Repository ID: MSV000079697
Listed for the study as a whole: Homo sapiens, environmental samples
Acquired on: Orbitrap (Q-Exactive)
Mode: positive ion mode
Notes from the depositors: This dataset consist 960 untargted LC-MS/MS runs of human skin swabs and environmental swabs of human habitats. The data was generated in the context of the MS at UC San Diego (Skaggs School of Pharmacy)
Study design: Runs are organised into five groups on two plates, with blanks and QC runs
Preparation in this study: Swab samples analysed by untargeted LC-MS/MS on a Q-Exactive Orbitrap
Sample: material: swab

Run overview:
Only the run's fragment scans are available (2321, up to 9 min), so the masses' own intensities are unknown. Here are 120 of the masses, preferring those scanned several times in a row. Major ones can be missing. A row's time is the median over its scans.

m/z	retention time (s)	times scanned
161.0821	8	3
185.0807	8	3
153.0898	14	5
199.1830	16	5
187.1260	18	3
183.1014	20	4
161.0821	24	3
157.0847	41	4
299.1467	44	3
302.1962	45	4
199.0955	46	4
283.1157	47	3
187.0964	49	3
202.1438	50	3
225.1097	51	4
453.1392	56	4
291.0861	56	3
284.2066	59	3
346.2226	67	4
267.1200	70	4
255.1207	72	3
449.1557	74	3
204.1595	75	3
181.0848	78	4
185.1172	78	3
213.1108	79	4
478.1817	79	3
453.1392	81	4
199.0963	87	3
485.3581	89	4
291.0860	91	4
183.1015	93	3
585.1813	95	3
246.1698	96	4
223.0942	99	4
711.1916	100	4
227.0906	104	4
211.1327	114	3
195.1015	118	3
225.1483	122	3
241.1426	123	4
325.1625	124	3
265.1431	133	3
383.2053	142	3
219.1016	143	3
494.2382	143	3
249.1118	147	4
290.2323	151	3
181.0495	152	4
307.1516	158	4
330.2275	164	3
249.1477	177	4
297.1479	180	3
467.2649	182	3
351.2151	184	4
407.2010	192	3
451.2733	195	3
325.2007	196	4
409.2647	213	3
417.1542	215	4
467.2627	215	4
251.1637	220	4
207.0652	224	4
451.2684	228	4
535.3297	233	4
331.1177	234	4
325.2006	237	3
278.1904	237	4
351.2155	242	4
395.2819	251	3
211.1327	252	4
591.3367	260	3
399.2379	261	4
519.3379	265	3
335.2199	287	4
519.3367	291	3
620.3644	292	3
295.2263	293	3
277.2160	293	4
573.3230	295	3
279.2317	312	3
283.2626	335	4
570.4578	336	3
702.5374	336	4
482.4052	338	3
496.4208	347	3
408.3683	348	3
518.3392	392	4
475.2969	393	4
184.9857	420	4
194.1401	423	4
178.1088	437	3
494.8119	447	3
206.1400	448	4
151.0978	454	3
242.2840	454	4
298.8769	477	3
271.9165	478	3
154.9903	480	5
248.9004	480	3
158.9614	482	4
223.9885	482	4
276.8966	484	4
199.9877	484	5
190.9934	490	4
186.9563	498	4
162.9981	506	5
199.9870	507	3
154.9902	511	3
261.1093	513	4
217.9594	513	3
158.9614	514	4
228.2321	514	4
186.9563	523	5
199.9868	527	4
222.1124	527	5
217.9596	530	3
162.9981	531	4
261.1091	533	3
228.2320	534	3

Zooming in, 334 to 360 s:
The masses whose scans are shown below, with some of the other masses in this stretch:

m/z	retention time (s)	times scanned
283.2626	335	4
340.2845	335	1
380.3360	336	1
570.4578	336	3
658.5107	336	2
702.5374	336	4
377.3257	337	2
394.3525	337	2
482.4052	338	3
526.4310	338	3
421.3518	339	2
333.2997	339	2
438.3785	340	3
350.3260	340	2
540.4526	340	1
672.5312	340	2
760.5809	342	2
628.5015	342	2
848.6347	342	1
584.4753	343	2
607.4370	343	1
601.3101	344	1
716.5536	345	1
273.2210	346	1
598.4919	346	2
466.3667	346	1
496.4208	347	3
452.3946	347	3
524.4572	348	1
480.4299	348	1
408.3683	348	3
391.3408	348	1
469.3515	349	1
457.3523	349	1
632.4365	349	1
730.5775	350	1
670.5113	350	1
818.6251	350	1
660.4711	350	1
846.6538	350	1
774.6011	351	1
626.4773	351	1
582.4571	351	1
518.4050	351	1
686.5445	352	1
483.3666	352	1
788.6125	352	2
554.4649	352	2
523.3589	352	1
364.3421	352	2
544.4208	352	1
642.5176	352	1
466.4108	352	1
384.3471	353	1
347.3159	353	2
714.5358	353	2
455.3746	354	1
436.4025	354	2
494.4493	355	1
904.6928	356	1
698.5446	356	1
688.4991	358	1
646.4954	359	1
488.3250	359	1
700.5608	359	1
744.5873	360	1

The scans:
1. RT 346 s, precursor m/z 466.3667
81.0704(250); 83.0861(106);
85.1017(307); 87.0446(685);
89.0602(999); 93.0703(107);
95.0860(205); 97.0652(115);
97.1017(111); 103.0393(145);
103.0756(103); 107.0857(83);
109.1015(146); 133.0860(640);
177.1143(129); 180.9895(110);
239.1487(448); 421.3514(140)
Small ions: 109.1015 C8H13+, 107.0857 C8H11+, 103.0756 C5H11O2+, 103.0393 C4H7O3+, 97.1017 C7H13+, 97.0652 C6H9O+, 95.0860 C7H11+, 93.0703 C7H9+, 89.0602 C4H9O2+, 87.0446 C4H7O2+, 85.1017 C6H13+, 83.0861 C6H11+, 81.0704 C6H9+. Possible markers: 89.0602 (polyethylene glycol unit).

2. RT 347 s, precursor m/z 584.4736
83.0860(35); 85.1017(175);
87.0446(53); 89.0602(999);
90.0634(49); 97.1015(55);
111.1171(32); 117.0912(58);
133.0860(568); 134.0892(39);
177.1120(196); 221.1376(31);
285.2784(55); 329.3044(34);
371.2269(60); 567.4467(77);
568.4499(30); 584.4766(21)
Tentatively CCCCCCCCCCCCCCOCCOCCOCCOCCOCCOCCOCCOCCO or a related isomer (C30H62O9, [M+NH4]+). Likely class: Organooxygen compounds.
Peaks:
- m/z 85.1017 C6H13+
- m/z 87.0446 C4H7O2+
- m/z 89.0602 C4H9O2+
- m/z 97.1015 C7H13+
- m/z 117.0912 C6H13O2+
- m/z 177.1120 C8H17O4+
- m/z 285.2784 C18H37O2+
- m/z 371.2269 C16H35O9+
- m/z 567.4467 C30H63O9+ (NH3 lost)
- m/z 584.4766 C30H66NO9+ precursor

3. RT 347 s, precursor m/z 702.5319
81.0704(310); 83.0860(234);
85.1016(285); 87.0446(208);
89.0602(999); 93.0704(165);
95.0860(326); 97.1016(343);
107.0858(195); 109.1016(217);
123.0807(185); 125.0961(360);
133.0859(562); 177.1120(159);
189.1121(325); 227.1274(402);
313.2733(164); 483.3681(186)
Ion formula probably C35H76NO12+. A better scan would help confirm this.
Peaks:
- m/z 81.0704 C6H9+
- m/z 83.0860 C6H11+
- m/z 85.1016 C6H13+
- m/z 87.0446 C4H7O2+
- m/z 89.0602 C4H9O2+
- m/z 93.0704 C7H9+
- m/z 95.0860 C7H11+
- m/z 97.1016 C7H13+
- m/z 107.0858 C8H11+
- m/z 109.1016 C8H13+
- m/z 177.1120 C8H17O4+
- m/z 189.1121 C9H17O4+
- m/z 227.1274 C12H19O4+
- m/z 313.2733 C19H37O3+

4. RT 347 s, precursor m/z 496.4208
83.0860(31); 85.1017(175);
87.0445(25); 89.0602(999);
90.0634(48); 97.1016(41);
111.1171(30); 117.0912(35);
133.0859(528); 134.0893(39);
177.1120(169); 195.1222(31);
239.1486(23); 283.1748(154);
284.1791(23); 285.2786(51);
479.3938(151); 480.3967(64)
Tentatively 3,6,9,12,15,18-Hexaoxadotriacontan-1-ol, CCCCCCCCCCCCCCOCCOCCOCCOCCOCCOCCO or a related isomer (C26H54O7, [M+NH4]+). Likely class: Organooxygen compounds.
Peaks:
- m/z 85.1017 C6H13+
- m/z 97.1016 C7H13+
- m/z 283.1748 C12H27O7+
- m/z 479.3938 C26H55O7+ (NH3 lost)

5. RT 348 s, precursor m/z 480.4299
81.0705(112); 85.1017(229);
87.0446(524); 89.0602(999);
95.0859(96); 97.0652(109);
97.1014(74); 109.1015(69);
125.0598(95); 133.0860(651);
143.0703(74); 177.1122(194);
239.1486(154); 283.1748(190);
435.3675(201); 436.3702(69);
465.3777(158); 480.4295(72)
Small ions: 125.0598 C7H9O2+, 109.1015 C8H13+, 97.1014 C7H13+, 97.0652 C6H9O+, 95.0859 C7H11+, 89.0602 C4H9O2+, 87.0446 C4H7O2+, 85.1017 C6H13+, 81.0705 C6H9+. Possible markers: 89.0602 (polyethylene glycol unit).

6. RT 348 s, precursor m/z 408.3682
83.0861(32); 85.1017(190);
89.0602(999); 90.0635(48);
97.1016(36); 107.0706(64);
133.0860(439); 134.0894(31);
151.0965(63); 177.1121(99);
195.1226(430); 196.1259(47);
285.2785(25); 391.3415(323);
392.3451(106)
Tentatively 2-[2-[2-(2-tetradecoxyethoxy)ethoxy]ethoxy]ethanol, CCCCCCCCCCCCCCOCCOCCOCCOCCO or a related isomer (C22H46O5, [M+NH4]+). Likely class: Organooxygen compounds.
Peaks:
- m/z 85.1017 C6H13+
- m/z 107.0706 C4H11O3+
- m/z 151.0965 C6H15O4+
- m/z 195.1226 C8H19O5+
- m/z 391.3415 C22H47O5+ (NH3 lost)

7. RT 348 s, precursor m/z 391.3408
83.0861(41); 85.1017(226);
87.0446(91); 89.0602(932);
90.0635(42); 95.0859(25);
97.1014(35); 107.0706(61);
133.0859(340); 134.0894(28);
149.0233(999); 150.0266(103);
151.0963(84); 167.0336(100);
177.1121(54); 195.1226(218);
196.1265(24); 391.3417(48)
Elutes with scan 6, and the two masses fit one molecule, C22H46O5, as [M+NH4]+ there and [M+H]+ here. That would make the ion C22H47O5+.
Peaks:
- m/z 83.0861 C6H11+
- m/z 85.1017 C6H13+
- m/z 87.0446 C4H7O2+
- m/z 107.0706 C4H11O3+
- m/z 151.0963 C6H15O4+
- m/z 195.1226 C8H19O5+
- m/z 391.3417 C22H47O5+ precursor

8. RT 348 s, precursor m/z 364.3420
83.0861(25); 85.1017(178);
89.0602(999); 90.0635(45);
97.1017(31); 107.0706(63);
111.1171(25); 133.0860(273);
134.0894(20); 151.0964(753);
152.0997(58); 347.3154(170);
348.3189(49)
Tentatively 2-[2-(2-tetradecoxyethoxy)ethoxy]ethanol, CCCCCCCCCCCCCCOCCOCCOCCO or a related isomer (C20H42O4, [M+NH4]+).
Peaks:
- m/z 85.1017 C6H13+
- m/z 107.0706 C4H11O3+
- m/z 151.0964 C6H15O4+
- m/z 347.3154 C20H43O4+ (NH3 lost)

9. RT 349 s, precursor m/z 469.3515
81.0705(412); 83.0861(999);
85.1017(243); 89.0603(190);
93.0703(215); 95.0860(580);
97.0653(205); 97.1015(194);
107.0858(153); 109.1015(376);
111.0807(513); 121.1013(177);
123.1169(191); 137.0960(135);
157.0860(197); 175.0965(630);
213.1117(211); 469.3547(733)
Ion formula probably C27H49O6+.
Peaks:
- m/z 81.0705 C6H9+
- m/z 83.0861 C6H11+
- m/z 85.1017 C6H13+
- m/z 93.0703 C7H9+
- m/z 95.0860 C7H11+
- m/z 97.0653 C6H9O+
- m/z 97.1015 C7H13+
- m/z 107.0858 C8H11+
- m/z 109.1015 C8H13+
- m/z 111.0807 C7H11O+
- m/z 123.1169 C9H15+
- m/z 137.0960 C9H13O+
- m/z 157.0860 C8H13O3+
- m/z 175.0965 C8H15O4+
- m/z 213.1117 C11H17O4+
- m/z 469.3547 C27H49O6+ precursor

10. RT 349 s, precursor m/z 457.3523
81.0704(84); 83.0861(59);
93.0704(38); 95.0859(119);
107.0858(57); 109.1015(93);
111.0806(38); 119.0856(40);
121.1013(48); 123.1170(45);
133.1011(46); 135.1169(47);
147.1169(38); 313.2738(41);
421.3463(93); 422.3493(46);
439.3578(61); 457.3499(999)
Small ions: 147.1169 C11H15+, 135.1169 C10H15+, 123.1170 C9H15+, 119.0856 C9H11+, 111.0806 C7H11O+, 109.1015 C8H13+, 107.0858 C8H11+, 95.0859 C7H11+, 93.0704 C7H9+, 83.0861 C6H11+, 81.0704 C6H9+.

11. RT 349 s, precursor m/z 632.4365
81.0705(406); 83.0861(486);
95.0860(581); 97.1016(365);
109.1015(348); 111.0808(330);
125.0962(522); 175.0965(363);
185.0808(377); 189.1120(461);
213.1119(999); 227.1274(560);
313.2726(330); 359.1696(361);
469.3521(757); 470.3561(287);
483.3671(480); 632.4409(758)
Ion formula probably C33H62NO10+.
Peaks:
- m/z 81.0705 C6H9+
- m/z 83.0861 C6H11+
- m/z 95.0860 C7H11+
- m/z 97.1016 C7H13+
- m/z 109.1015 C8H13+
- m/z 111.0808 C7H11O+
- m/z 175.0965 C8H15O4+
- m/z 185.0808 C9H13O4+
- m/z 189.1120 C9H17O4+
- m/z 213.1119 C11H17O4+
- m/z 227.1274 C12H19O4+
- m/z 313.2726 C19H37O3+
- m/z 359.1696 C17H27O8+
- m/z 469.3521 C27H49O6+
- m/z 483.3671 C28H51O6+
- m/z 632.4409 C33H62NO10+ precursor

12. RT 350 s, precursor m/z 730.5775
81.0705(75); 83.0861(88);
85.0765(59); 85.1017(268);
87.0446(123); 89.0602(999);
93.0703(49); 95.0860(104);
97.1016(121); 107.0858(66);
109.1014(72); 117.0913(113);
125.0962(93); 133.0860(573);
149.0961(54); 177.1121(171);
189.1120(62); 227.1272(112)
Small ions: 117.0913 C6H13O2+, 109.1014 C8H13+, 107.0858 C8H11+, 97.1016 C7H13+, 95.0860 C7H11+, 89.0602 C4H9O2+, 87.0446 C4H7O2+, 85.1017 C6H13+, 85.0765 C4H9N2+, 83.0861 C6H11+, 81.0705 C6H9+. Possible markers: 89.0602 (polyethylene glycol unit).

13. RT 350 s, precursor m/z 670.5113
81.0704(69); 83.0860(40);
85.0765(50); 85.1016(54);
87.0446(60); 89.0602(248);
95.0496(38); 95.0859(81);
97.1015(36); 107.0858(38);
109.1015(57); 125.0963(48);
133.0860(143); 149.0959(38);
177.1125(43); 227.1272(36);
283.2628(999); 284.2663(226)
[M+NH4]+ of C34H68O11; probably CCCCCCCCCCCCCCCC(=O)OCCOCCOCCOCCOCCOCCOCCOCCOCCO or a near isomer. Likely class: Fatty Acyls.
Peaks:
- m/z 81.0704 C6H9+
- m/z 83.0860 C6H11+
- m/z 85.1016 C6H13+
- m/z 87.0446 C4H7O2+
- m/z 89.0602 C4H9O2+
- m/z 95.0859 C7H11+
- m/z 109.1015 C8H13+
- m/z 177.1125 C8H17O4+
- m/z 283.2628 C18H35O2+

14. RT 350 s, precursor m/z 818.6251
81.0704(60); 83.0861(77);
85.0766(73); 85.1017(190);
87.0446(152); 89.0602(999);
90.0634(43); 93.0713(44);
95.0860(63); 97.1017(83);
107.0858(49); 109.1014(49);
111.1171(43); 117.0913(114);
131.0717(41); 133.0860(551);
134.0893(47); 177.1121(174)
Ion C41H88NO14+, likely [M+NH4]+ of C41H84O14; structure open.
Peaks:
- m/z 81.0704 C6H9+
- m/z 83.0861 C6H11+
- m/z 85.1017 C6H13+
- m/z 87.0446 C4H7O2+
- m/z 89.0602 C4H9O2+
- m/z 95.0860 C7H11+
- m/z 97.1017 C7H13+
- m/z 107.0858 C8H11+
- m/z 109.1014 C8H13+
- m/z 111.1171 C8H15+
- m/z 117.0913 C6H13O2+
- m/z 177.1121 C8H17O4+
Ranked candidates for C41H84O14 [M+NH4]+:
- CCCCCCCCCCCCCCCOCCOCCOCCOCCOCCOCCOCCOCCOCCOCCOCCOCCOCCO (50%)
- none of these (50%)

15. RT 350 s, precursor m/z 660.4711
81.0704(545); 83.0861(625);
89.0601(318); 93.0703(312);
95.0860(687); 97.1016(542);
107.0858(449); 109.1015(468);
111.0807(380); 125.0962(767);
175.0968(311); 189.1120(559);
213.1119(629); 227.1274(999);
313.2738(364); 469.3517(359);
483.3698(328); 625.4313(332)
Ion formula probably C35H66NO10+.
Peaks:
- m/z 81.0704 C6H9+
- m/z 83.0861 C6H11+
- m/z 93.0703 C7H9+
- m/z 95.0860 C7H11+
- m/z 97.1016 C7H13+
- m/z 107.0858 C8H11+
- m/z 109.1015 C8H13+
- m/z 111.0807 C7H11O+
- m/z 175.0968 C8H15O4+
- m/z 189.1120 C9H17O4+
- m/z 213.1119 C11H17O4+
- m/z 227.1274 C12H19O4+
- m/z 313.2738 C19H37O3+
- m/z 469.3517 C27H49O6+
- m/z 483.3698 C28H51O6+
- m/z 625.4313 C35H61O9+ (H2O + NH3 lost)

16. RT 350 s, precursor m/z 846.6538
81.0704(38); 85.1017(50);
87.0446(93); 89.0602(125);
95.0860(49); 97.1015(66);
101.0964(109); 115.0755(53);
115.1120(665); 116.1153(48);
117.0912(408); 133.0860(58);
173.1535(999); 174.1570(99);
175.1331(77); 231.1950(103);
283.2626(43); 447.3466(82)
Ion C43H92NO14+, likely [M+NH4]+ of C43H88O14; structure open. Likely class: Organooxygen compounds.
Peaks:
- m/z 85.1017 C6H13+
- m/z 87.0446 C4H7O2+
- m/z 89.0602 C4H9O2+
- m/z 95.0860 C7H11+
- m/z 97.1015 C7H13+
- m/z 101.0964 C6H13O+
- m/z 115.0755 C6H11O2+
- m/z 115.1120 C7H15O+
- m/z 117.0912 C6H13O2+
- m/z 173.1535 C10H21O2+
- m/z 175.1331 C9H19O3+
- m/z 231.1950 C13H27O3+
- m/z 283.2626 C18H35O2+
- m/z 447.3466 C28H47O4+
Ranked candidates for C43H88O14 [M+NH4]+:
- CCCCOCC(C)OCC(C)OCC(C)OCC(C)OCC(C)OCC(C)OCC(C)OCC(C)OCC(C)OCC(C)OCC(C)OCC(C)OCC(C)O (in silico) (17%)
- CCCCOC(C)COC(C)COC(C)COC(C)COC(C)COC(C)COC(C)COC(C)COC(C)COC(C)COC(C)COC(C)COC(C)CO (9%)
- none of these (74%)

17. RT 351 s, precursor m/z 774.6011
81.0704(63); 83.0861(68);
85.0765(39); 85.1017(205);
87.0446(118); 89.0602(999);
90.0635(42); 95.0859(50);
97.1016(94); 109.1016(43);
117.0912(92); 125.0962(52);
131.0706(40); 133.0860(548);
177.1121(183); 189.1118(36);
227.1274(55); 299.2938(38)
Small ions: 117.0912 C6H13O2+, 97.1016 C7H13+, 95.0859 C7H11+, 89.0602 C4H9O2+, 87.0446 C4H7O2+, 85.1017 C6H13+, 83.0861 C6H11+, 81.0704 C6H9+. Possible markers: 89.0602 (polyethylene glycol unit).

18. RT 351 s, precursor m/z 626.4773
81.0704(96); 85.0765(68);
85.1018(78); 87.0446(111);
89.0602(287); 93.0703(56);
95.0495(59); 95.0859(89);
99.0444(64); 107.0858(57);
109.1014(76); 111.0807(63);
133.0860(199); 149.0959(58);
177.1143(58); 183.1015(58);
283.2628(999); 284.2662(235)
Small ions: 111.0807 C7H11O+, 109.1014 C8H13+, 107.0858 C8H11+, 99.0444 C5H7O2+, 95.0859 C7H11+, 95.0495 C6H7O+, 93.0703 C7H9+, 89.0602 C4H9O2+, 87.0446 C4H7O2+, 85.1018 C6H13+, 85.0765 C4H9N2+, 81.0704 C6H9+. Possible markers: 89.0602 (polyethylene glycol unit).

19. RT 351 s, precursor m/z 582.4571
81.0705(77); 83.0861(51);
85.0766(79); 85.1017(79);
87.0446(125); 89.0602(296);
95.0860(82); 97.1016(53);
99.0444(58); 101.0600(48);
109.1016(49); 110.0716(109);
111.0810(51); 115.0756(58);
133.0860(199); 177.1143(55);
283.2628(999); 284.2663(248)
Tentatively CCCCCCCCCCCCCCCC(=O)OCCOCCOCCOCCOCCOCCOCCO or a related isomer (C30H60O9, [M+NH4]+).
Peaks:
- m/z 81.0705 C6H9+
- m/z 83.0861 C6H11+
- m/z 85.1017 C6H13+
- m/z 87.0446 C4H7O2+
- m/z 89.0602 C4H9O2+
- m/z 95.0860 C7H11+
- m/z 97.1016 C7H13+
- m/z 99.0444 C5H7O2+
- m/z 101.0600 C5H9O2+
- m/z 109.1016 C8H13+
- m/z 111.0810 C7H11O+
- m/z 115.0756 C6H11O2+
- m/z 283.2628 C18H35O2+

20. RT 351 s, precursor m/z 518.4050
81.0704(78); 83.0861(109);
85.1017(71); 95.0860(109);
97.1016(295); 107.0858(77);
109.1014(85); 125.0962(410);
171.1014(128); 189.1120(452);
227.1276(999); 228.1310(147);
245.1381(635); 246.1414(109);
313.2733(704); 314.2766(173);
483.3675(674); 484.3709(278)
Ion formula probably C28H56NO7+.
Peaks:
- m/z 81.0704 C6H9+
- m/z 83.0861 C6H11+
- m/z 85.1017 C6H13+
- m/z 95.0860 C7H11+
- m/z 97.1016 C7H13+
- m/z 107.0858 C8H11+
- m/z 109.1014 C8H13+
- m/z 171.1014 C9H15O3+
- m/z 189.1120 C9H17O4+
- m/z 227.1276 C12H19O4+
- m/z 245.1381 C12H21O5+
- m/z 313.2733 C19H37O3+
- m/z 483.3675 C28H51O6+ (H2O + NH3 lost)

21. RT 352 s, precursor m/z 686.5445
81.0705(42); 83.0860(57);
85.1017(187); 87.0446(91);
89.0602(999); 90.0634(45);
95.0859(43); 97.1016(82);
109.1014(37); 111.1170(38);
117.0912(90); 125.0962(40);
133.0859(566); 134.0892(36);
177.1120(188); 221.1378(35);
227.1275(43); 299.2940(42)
Tentatively CCCCCCCCCCCCCCCOCCOCCOCCOCCOCCOCCOCCOCCOCCOCCO or a related isomer (C35H72O11, [M+NH4]+). Likely class: Organooxygen compounds.
Peaks:
- m/z 81.0705 C6H9+
- m/z 83.0860 C6H11+
- m/z 85.1017 C6H13+
- m/z 87.0446 C4H7O2+
- m/z 89.0602 C4H9O2+
- m/z 95.0859 C7H11+
- m/z 97.1016 C7H13+
- m/z 117.0912 C6H13O2+
- m/z 177.1120 C8H17O4+
- m/z 227.1275 C12H19O4+
- m/z 299.2940 C19H39O2+

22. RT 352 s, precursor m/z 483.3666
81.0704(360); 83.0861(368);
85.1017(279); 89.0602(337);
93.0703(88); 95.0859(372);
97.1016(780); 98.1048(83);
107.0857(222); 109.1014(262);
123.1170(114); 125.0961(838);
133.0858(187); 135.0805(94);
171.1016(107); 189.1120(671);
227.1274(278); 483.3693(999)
Ion formula probably C28H51O6+. Possibly formed in the source.
Peaks:
- m/z 81.0704 C6H9+
- m/z 83.0861 C6H11+
- m/z 85.1017 C6H13+
- m/z 93.0703 C7H9+
- m/z 95.0859 C7H11+
- m/z 97.1016 C7H13+
- m/z 107.0857 C8H11+
- m/z 109.1014 C8H13+
- m/z 123.1170 C9H15+
- m/z 171.1016 C9H15O3+
- m/z 189.1120 C9H17O4+
- m/z 227.1274 C12H19O4+
- m/z 483.3693 C28H51O6+ precursor

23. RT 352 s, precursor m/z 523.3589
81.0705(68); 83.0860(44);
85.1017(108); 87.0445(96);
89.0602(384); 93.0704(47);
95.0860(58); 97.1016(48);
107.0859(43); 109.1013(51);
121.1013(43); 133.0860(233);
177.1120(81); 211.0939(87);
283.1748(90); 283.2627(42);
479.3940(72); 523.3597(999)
Comes out with scan 4, and the two masses fit one molecule, C26H54O7, as [M+NH4]+ there and [M+2Na-H]+ here. Going by this scan only: Ion formula probably C28H52NaO7+.
Peaks:
- m/z 81.0705 C6H9+
- m/z 83.0860 C6H11+
- m/z 85.1017 C6H13+
- m/z 87.0445 C4H7O2+
- m/z 93.0704 C7H9+
- m/z 95.0860 C7H11+
- m/z 97.1016 C7H13+
- m/z 107.0859 C8H11+
- m/z 109.1013 C8H13+
- m/z 211.0939 C9H16NaO4+
- m/z 283.1748 C12H27O7+
- m/z 283.2627 C18H35O2+
- m/z 523.3597 C28H52NaO7+ precursor

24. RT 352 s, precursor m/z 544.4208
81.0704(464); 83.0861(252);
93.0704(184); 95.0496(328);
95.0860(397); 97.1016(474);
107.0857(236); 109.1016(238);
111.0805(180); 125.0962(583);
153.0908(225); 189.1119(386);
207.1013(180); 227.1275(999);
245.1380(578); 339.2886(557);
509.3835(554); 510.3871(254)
Ion formula probably C30H58NO7+.
Peaks:
- m/z 81.0704 C6H9+
- m/z 83.0861 C6H11+
- m/z 93.0704 C7H9+
- m/z 95.0496 C6H7O+
- m/z 95.0860 C7H11+
- m/z 97.1016 C7H13+
- m/z 107.0857 C8H11+
- m/z 109.1016 C8H13+
- m/z 111.0805 C7H11O+
- m/z 153.0908 C9H13O2+
- m/z 189.1119 C9H17O4+
- m/z 207.1013 C12H15O3+
- m/z 227.1275 C12H19O4+
- m/z 245.1380 C12H21O5+
- m/z 339.2886 C21H39O3+
- m/z 509.3835 C30H53O6+ (H2O + NH3 lost)

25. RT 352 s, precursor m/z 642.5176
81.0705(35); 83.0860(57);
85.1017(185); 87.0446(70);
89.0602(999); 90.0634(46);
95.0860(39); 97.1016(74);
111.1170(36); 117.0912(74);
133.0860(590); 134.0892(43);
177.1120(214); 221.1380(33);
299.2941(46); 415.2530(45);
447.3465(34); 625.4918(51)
Tentatively CCCCCCCCCCCCCCCOCCOCCOCCOCCOCCOCCOCCOCCOCCO or a related isomer (C33H68O10, [M+NH4]+). Likely class: Organooxygen compounds.
Peaks:
- m/z 83.0860 C6H11+
- m/z 85.1017 C6H13+
- m/z 87.0446 C4H7O2+
- m/z 89.0602 C4H9O2+
- m/z 97.1016 C7H13+
- m/z 117.0912 C6H13O2+
- m/z 177.1120 C8H17O4+
- m/z 299.2941 C19H39O2+
- m/z 415.2530 C18H39O10+
- m/z 625.4918 C33H69O10+ (NH3 lost)

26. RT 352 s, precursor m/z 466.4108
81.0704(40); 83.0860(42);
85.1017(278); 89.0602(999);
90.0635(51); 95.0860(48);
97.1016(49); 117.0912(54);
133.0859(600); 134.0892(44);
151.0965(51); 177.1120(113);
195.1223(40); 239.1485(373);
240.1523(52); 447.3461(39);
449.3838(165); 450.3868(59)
Tentatively CCCCCCCCCCCCCCCOCCOCCOCCOCCOCCO or a related isomer (C25H52O6, [M+NH4]+). Likely class: Organooxygen compounds.
Peaks:
- m/z 81.0704 C6H9+
- m/z 83.0860 C6H11+
- m/z 85.1017 C6H13+
- m/z 95.0860 C7H11+
- m/z 97.1016 C7H13+
- m/z 117.0912 C6H13O2+
- m/z 151.0965 C6H15O4+
- m/z 195.1223 C8H19O5+
- m/z 239.1485 C10H23O6+
- m/z 449.3838 C25H53O6+ (NH3 lost)

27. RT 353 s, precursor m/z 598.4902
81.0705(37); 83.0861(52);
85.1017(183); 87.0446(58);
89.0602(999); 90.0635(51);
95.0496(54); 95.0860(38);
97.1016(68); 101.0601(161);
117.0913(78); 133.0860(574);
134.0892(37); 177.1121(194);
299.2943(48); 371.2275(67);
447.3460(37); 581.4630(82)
Tentatively CCCCCCCCCCCCCCCOCCOCCOCCOCCOCCOCCOCCOCCO or a related isomer (C31H64O9, [M+NH4]+). Likely class: Organooxygen compounds.
Peaks:
- m/z 83.0861 C6H11+
- m/z 85.1017 C6H13+
- m/z 87.0446 C4H7O2+
- m/z 95.0496 C6H7O+
- m/z 97.1016 C7H13+
- m/z 101.0601 C5H9O2+
- m/z 117.0913 C6H13O2+
- m/z 299.2943 C19H39O2+
- m/z 371.2275 C16H35O9+
- m/z 581.4630 C31H65O9+ (NH3 lost)

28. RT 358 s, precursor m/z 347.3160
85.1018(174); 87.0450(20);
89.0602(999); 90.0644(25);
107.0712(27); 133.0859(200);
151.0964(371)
Appears at about the same time as scan 8, and the two masses fit one molecule, C20H42O4, as [M+NH4]+ there and [M+H]+ here. [M+H]+ of C20H42O4; probably 2-[2-(2-tetradecoxyethoxy)ethoxy]ethanol, CCCCCCCCCCCCCCOCCOCCOCCO or a near isomer. Likely class: Organooxygen compounds.
Peaks:
- m/z 85.1018 C6H13+
- m/z 151.0964 C6H15O4+

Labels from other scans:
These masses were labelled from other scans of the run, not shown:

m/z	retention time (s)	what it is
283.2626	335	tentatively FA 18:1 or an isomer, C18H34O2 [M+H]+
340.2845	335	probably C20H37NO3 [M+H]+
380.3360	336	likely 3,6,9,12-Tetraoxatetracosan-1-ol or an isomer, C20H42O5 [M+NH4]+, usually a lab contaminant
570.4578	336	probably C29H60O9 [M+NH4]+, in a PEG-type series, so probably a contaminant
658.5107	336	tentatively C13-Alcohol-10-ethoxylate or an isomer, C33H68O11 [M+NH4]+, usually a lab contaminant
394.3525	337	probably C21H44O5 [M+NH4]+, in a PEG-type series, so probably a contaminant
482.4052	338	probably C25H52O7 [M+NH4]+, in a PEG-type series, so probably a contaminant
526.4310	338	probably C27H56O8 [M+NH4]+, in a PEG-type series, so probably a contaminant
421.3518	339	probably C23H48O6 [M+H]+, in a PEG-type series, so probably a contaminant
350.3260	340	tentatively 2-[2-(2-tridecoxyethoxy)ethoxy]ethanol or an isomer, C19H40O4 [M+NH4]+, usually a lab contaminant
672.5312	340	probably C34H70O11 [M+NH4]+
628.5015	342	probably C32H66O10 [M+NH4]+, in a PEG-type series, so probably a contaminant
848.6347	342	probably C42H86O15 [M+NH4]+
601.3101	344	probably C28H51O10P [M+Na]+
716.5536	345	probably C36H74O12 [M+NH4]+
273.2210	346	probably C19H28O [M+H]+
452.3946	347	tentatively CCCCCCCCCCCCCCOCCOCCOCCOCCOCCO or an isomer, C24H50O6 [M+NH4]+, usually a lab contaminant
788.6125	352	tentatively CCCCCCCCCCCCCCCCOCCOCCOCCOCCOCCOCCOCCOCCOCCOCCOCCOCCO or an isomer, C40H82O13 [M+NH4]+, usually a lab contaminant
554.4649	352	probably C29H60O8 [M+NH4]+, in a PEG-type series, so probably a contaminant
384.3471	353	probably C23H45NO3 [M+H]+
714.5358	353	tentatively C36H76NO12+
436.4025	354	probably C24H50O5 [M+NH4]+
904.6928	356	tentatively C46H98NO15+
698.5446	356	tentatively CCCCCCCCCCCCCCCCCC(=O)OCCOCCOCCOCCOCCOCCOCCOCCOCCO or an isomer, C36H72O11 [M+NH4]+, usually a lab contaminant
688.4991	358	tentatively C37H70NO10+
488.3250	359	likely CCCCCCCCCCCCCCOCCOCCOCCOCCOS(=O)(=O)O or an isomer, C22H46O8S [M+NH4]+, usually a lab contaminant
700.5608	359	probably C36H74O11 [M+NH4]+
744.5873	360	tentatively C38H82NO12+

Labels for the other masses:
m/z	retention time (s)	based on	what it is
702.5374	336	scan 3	tentatively C35H76NO12+
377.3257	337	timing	probably [M+H]+ of the molecule that gives 394.3525 (C21H44O5), in a PEG-type series, so probably a contaminant
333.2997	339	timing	probably [M+H]+ of the molecule that gives 350.3260 (tentatively 2-[2-(2-tridecoxyethoxy)ethoxy]ethanol or an isomer), usually a lab contaminant
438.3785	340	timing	probably [M+NH4]+ of the molecule that gives 421.3518 (C23H48O6), in a PEG-type series, so probably a contaminant
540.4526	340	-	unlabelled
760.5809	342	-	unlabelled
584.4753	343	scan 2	tentatively CCCCCCCCCCCCCCOCCOCCOCCOCCOCCOCCOCCOCCO or an isomer, C30H62O9 [M+NH4]+, usually a lab contaminant
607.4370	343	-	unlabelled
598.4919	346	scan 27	tentatively CCCCCCCCCCCCCCCOCCOCCOCCOCCOCCOCCOCCOCCO or an isomer, C31H64O9 [M+NH4]+, usually a lab contaminant
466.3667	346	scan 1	unlabelled
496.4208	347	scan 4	tentatively 3,6,9,12,15,18-Hexaoxadotriacontan-1-ol or an isomer, C26H54O7 [M+NH4]+, usually a lab contaminant
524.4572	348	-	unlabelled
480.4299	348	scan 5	unlabelled
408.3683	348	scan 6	tentatively 2-[2-[2-(2-tetradecoxyethoxy)ethoxy]ethoxy]ethanol or an isomer, C22H46O5 [M+NH4]+, usually a lab contaminant
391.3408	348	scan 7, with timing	probably [M+H]+ of the molecule that gives 408.3683 (C22H46O5), usually a lab contaminant
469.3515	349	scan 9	tentatively C27H49O6+
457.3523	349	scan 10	unlabelled
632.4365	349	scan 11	tentatively C33H62NO10+
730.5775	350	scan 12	unlabelled
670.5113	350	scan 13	likely CCCCCCCCCCCCCCCC(=O)OCCOCCOCCOCCOCCOCCOCCOCCOCCO or an isomer, C34H68O11 [M+NH4]+, usually a lab contaminant
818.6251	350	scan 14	probably C41H84O14 [M+NH4]+
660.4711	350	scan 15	tentatively C35H66NO10+
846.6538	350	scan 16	probably C43H88O14 [M+NH4]+
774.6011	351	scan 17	unlabelled
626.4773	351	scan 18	unlabelled
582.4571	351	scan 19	tentatively CCCCCCCCCCCCCCCC(=O)OCCOCCOCCOCCOCCOCCOCCO or an isomer, C30H60O9 [M+NH4]+, usually a lab contaminant
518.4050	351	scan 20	tentatively C28H56NO7+
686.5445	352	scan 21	tentatively CCCCCCCCCCCCCCCOCCOCCOCCOCCOCCOCCOCCOCCOCCOCCO or an isomer, C35H72O11 [M+NH4]+, usually a lab contaminant
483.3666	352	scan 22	tentatively C28H51O6+
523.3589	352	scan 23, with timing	tentatively C28H52NaO7+, though it may just be [M+2Na-H]+ of the molecule that gives 496.4208 (tentatively 3,6,9,12,15,18-Hexaoxadotriacontan-1-ol or an isomer), usually a lab contaminant
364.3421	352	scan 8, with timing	probably [M+NH4]+ of the molecule that gives 347.3159 (likely 2-[2-(2-tetradecoxyethoxy)ethoxy]ethanol or an isomer), usually a lab contaminant
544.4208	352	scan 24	tentatively C30H58NO7+
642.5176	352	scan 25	tentatively CCCCCCCCCCCCCCCOCCOCCOCCOCCOCCOCCOCCOCCOCCO or an isomer, C33H68O10 [M+NH4]+, usually a lab contaminant
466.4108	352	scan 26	tentatively CCCCCCCCCCCCCCCOCCOCCOCCOCCOCCO or an isomer, C25H52O6 [M+NH4]+, usually a lab contaminant
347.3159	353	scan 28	likely 2-[2-(2-tetradecoxyethoxy)ethoxy]ethanol or an isomer, C20H42O4 [M+H]+, usually a lab contaminant
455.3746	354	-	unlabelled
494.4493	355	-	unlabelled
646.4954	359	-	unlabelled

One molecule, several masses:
- At 337 s, 2 masses probably come from one molecule, C21H44O5, in a PEG-type series, so probably a contaminant: 394.3525 [M+NH4]+ and 377.3257 [M+H]+.
- At 339 s, 2 masses probably come from one molecule, C23H48O6, in a PEG-type series, so probably a contaminant: 421.3518 [M+H]+ and 438.3785 [M+NH4]+.
- At 340 s, 2 masses probably come from one molecule, tentatively 2-[2-(2-tridecoxyethoxy)ethoxy]ethanol or an isomer (C19H40O4), usually a lab contaminant: 350.3260 [M+NH4]+ and 333.2997 [M+H]+.
- At 348 s, 2 masses probably come from one molecule, tentatively 2-[2-[2-(2-tetradecoxyethoxy)ethoxy]ethoxy]ethanol or an isomer (C22H46O5), usually a lab contaminant: 408.3683 [M+NH4]+ and 391.3408 [M+H]+.
- At 353 s, 2 masses probably come from one molecule, likely 2-[2-(2-tetradecoxyethoxy)ethoxy]ethanol or an isomer (C20H42O4), usually a lab contaminant: 347.3159 [M+H]+ and 364.3421 [M+NH4]+.